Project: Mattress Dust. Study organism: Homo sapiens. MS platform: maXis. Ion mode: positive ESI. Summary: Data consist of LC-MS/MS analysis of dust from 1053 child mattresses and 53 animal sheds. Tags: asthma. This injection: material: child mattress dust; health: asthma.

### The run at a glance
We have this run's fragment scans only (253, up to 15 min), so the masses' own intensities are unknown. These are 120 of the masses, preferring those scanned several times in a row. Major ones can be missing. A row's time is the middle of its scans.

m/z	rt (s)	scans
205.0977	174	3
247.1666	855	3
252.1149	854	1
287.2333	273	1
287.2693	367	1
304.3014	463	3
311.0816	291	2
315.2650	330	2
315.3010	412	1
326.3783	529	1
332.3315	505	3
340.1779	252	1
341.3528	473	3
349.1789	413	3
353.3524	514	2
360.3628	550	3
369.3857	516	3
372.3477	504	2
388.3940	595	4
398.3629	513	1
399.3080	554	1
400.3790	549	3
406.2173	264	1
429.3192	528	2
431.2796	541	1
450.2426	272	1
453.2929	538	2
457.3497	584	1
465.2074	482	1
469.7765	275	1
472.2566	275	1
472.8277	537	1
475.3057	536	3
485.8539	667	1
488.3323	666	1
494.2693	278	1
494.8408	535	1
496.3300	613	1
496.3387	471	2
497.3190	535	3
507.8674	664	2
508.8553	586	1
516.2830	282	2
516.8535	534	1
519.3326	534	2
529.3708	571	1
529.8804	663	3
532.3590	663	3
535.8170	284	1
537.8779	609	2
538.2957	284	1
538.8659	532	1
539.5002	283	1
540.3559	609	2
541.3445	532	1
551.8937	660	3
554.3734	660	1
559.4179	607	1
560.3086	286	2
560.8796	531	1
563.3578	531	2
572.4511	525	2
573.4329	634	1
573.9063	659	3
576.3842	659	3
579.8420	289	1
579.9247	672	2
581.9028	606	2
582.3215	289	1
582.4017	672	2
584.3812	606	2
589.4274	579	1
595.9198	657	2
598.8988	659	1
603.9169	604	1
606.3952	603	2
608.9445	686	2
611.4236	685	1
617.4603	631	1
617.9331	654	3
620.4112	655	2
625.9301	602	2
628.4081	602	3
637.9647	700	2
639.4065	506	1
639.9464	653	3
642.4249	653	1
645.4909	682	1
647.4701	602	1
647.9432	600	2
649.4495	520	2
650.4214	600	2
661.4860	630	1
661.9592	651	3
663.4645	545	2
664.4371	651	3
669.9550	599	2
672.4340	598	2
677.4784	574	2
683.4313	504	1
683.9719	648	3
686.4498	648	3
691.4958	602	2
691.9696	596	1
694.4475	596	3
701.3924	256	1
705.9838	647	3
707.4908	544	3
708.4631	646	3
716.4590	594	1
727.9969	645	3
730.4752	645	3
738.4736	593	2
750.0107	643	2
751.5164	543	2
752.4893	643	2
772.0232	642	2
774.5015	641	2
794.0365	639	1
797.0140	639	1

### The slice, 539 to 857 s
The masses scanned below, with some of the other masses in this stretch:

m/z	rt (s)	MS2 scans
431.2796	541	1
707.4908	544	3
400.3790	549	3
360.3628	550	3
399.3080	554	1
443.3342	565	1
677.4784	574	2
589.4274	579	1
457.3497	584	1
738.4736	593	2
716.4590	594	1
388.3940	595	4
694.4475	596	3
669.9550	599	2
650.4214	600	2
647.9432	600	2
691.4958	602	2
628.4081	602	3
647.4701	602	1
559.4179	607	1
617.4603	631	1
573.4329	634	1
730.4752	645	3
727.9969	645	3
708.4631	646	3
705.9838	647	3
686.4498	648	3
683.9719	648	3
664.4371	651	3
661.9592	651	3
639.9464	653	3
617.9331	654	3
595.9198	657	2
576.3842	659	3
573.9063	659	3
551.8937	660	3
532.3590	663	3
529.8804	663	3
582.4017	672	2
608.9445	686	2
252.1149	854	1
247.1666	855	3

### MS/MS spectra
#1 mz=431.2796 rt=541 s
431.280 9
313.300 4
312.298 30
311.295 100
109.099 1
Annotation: Best ion formula, uncertain: C26H39O5+. This scan alone may not settle the call.

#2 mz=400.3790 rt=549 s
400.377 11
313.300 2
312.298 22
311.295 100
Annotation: Tentatively 2-hydroxyethyl-dimethyl-(2-octadecanoyloxyethyl)azanium, CCCCCCCCCCCCCCCCCC(=O)OCC[N+](C)(C)CCO or a related isomer (C24H50NO3, [M]+).
Peak formulas, by exact mass: m/z 400.377 C24H50NO3+ precursor; m/z 311.295 C20H39O2+ loss of C4H11NO

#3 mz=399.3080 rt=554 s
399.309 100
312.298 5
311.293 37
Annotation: Tentatively 2-[2-[2-(2-tridecan-7-yloxyethoxy)ethoxy]ethoxy]ethanol, CCCCCCC(CCCCCC)OCCOCCOCCOCCO or a related isomer (C21H44O5, [M+Na]+). Class: Organooxygen compounds. Another ion of the same compound would help confirm this.
Peak formulas, by exact mass: m/z 399.309 C21H44NaO5+ precursor; m/z 311.293 C20H39O2+

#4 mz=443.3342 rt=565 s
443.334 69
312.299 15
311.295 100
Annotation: C23H48NaO6+; most likely C23H48O6 as [M+Na]+. No structure assigned. Class: Organooxygen compounds. Another ion of the same compound would help confirm this.
Peak formulas, by exact mass: m/z 443.334 C23H48NaO6+ precursor; m/z 311.295 C20H39O2+

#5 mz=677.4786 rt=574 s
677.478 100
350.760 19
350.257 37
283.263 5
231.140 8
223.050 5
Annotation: C34H70NaO11+; most likely C34H70O11 as [M+Na]+. No structure assigned. Another ion of the same compound would help confirm this.
Peak formulas, by exact mass: m/z 677.478 C34H70NaO11+ precursor; m/z 283.263 C18H35O2+; m/z 231.140 C15H19O2+

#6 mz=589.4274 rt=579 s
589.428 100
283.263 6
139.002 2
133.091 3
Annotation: Tentatively CCCCCCCCCCCCCCOCCOCCOCCOCCOCCOCCOCCOCCO or a related isomer (C30H62O9, [M+Na]+). This scan alone may not settle the call.
Peak formulas, by exact mass: m/z 589.428 C30H62NaO9+ precursor; m/z 283.263 C18H35O2+

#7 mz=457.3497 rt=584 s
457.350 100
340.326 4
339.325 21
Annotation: C24H50NaO6+; most likely C24H50O6 as [M+Na]+. No structure assigned. Another ion of the same compound would help confirm this.
Peak formulas, by exact mass: m/z 457.350 C24H50NaO6+ precursor; m/z 339.325 C22H43O2+

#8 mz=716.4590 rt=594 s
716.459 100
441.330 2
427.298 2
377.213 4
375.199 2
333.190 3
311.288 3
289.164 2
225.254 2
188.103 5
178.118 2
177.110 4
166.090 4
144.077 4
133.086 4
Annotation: Best ion formula, uncertain: C34H70NO12S+. This scan alone may not settle the call.

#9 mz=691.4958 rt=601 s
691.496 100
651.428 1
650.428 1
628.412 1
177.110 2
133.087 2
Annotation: Best ion formula, uncertain: C35H72NaO11+. Another ion of the same compound would help confirm this.

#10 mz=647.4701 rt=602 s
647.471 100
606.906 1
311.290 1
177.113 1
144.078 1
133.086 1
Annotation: C33H68NaO10+; most likely C33H68O10 as [M+Na]+. No structure assigned. This scan alone may not settle the call.
Structure candidates for C33H68O10 [M+Na]+, most likely first: 17% CCCCCCCCCCCCCCCOCCOCCOCCOCCOCCOCCOCCOCCOCCO; 7% CCCCCCCCCCCCOCC(C)OCC(C)OCC(C)OCCOCCOCCOCCOCCOCCO; 6% CCCCCCCCCCCCCOCCOCCOCCOCCOCCOCCOCCOCCOCCOCC; 70% none of these

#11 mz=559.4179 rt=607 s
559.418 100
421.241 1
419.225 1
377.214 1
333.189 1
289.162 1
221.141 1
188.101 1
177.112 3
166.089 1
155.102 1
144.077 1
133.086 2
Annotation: C29H60NaO8+; most likely C29H60O8 as [M+Na]+. No structure assigned. Class: Organooxygen compounds.
Peak formulas, by exact mass: m/z 559.418 C29H60NaO8+ precursor; m/z 377.214 C16H34NaO8+
Structure candidates for C29H60O8 [M+Na]+, most likely first: 36% CCCCCCCCCCCCCOCCOCCOCCOCCOCCOCCOCCOCC; 15% CCCCCCCCCCCCCCCOCCOCCOCCOCCOCCOCCOCCO; 4% CCCCCCCCCCCCOCCOCCOCCOCCOCCCCCOCCOCCO; 45% none of these

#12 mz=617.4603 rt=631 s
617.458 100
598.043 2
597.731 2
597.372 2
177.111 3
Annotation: Composition C32H66NaO9+; not identified further. Another ion of the same compound would help confirm this.

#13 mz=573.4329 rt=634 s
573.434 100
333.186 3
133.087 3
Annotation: Tentatively CCCCCCCCCCCCCCCCOCCOCCOCCOCCOCCOCCOCCO or a related isomer (C30H62O8, [M+Na]+). This scan alone may not settle the call.

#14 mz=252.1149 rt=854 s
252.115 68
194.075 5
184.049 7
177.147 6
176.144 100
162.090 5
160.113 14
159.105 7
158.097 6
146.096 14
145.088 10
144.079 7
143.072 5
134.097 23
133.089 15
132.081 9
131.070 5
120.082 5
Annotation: Tentative formulas, best first: C14H19ClNO+ 0.34. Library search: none.

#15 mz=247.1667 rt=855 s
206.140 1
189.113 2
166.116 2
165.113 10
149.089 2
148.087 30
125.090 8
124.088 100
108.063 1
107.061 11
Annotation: Best ion formula, uncertain: C12H19N6+.
Peak formulas, by exact mass: m/z 165.113 C8H13N4+ loss of C4H6N2; m/z 148.087 C8H10N3+ loss of C4H9N3; m/z 124.088 C6H10N3+; m/z 107.061 C6H7N2+

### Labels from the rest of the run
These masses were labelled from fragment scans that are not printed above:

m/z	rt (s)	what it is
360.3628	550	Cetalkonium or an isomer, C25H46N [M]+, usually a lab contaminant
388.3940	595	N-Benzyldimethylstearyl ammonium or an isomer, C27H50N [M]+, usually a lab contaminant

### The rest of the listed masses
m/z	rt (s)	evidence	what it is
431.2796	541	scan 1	tentatively C26H39O5+, in a PEG-type series, so probably a contaminant
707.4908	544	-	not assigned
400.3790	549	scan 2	tentatively 2-hydroxyethyl-dimethyl-(2-octadecanoyloxyethyl)azanium or an isomer, C24H50NO3 [M]+, usually a lab contaminant
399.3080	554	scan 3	tentatively 2-[2-[2-(2-tridecan-7-yloxyethoxy)ethoxy]ethoxy]ethanol or an isomer, C21H44O5 [M+Na]+, usually a lab contaminant
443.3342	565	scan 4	probably C23H48O6 [M+Na]+
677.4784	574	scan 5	probably C34H70O11 [M+Na]+
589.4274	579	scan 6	tentatively CCCCCCCCCCCCCCOCCOCCOCCOCCOCCOCCOCCOCCO or an isomer, C30H62O9 [M+Na]+, usually a lab contaminant
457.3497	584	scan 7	probably C24H50O6 [M+Na]+
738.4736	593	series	likely a PEG-type polymer or detergent, in a series 44.026 Da apart in neutral mass
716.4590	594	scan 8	tentatively C34H70NO12S+, in a PEG-type series, so probably a contaminant
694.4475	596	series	likely a PEG-type polymer or detergent, in a series 44.026 Da apart in neutral mass
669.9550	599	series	likely a PEG-type polymer or detergent, in a series 44.026 Da apart in neutral mass
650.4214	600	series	likely a PEG-type polymer or detergent, in a series 44.026 Da apart in neutral mass
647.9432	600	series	likely a PEG-type polymer or detergent, in a series 44.026 Da apart in neutral mass
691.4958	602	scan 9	tentatively C35H72NaO11+
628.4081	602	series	likely a PEG-type polymer or detergent, in a series 44.026 Da apart in neutral mass
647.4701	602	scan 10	probably C33H68O10 [M+Na]+
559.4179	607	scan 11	probably C29H60O8 [M+Na]+
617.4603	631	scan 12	probably C32H66NaO9+
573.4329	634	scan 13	tentatively CCCCCCCCCCCCCCCCOCCOCCOCCOCCOCCOCCOCCO or an isomer, C30H62O8 [M+Na]+, usually a lab contaminant
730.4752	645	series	likely a PEG-type polymer or detergent, in a series 44.026 Da apart in neutral mass
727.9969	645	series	likely a PEG-type polymer or detergent, in a series 44.026 Da apart in neutral mass
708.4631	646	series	likely a PEG-type polymer or detergent, in a series 44.026 Da apart in neutral mass
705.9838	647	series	likely a PEG-type polymer or detergent, in a series 44.026 Da apart in neutral mass
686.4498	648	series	likely a PEG-type polymer or detergent, in a series 44.026 Da apart in neutral mass
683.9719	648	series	likely a PEG-type polymer or detergent, in a series 44.026 Da apart in neutral mass
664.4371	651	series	likely a PEG-type polymer or detergent, in a series 44.026 Da apart in neutral mass
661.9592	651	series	likely a PEG-type polymer or detergent, in a series 44.026 Da apart in neutral mass
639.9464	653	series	likely a PEG-type polymer or detergent, in a series 44.026 Da apart in neutral mass
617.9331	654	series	likely a PEG-type polymer or detergent, in a series 44.026 Da apart in neutral mass
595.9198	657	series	likely a PEG-type polymer or detergent, in a series 44.026 Da apart in neutral mass
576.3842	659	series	likely a PEG-type polymer or detergent, in a series 44.026 Da apart in neutral mass
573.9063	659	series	likely a PEG-type polymer or detergent, in a series 44.026 Da apart in neutral mass
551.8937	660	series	likely a PEG-type polymer or detergent, in a series 44.026 Da apart in neutral mass
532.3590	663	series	likely a PEG-type polymer or detergent, in a series 44.026 Da apart in neutral mass
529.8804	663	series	likely a PEG-type polymer or detergent, in a series 44.026 Da apart in neutral mass
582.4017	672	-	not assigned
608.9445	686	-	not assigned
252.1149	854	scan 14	not assigned
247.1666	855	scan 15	tentatively C12H19N6+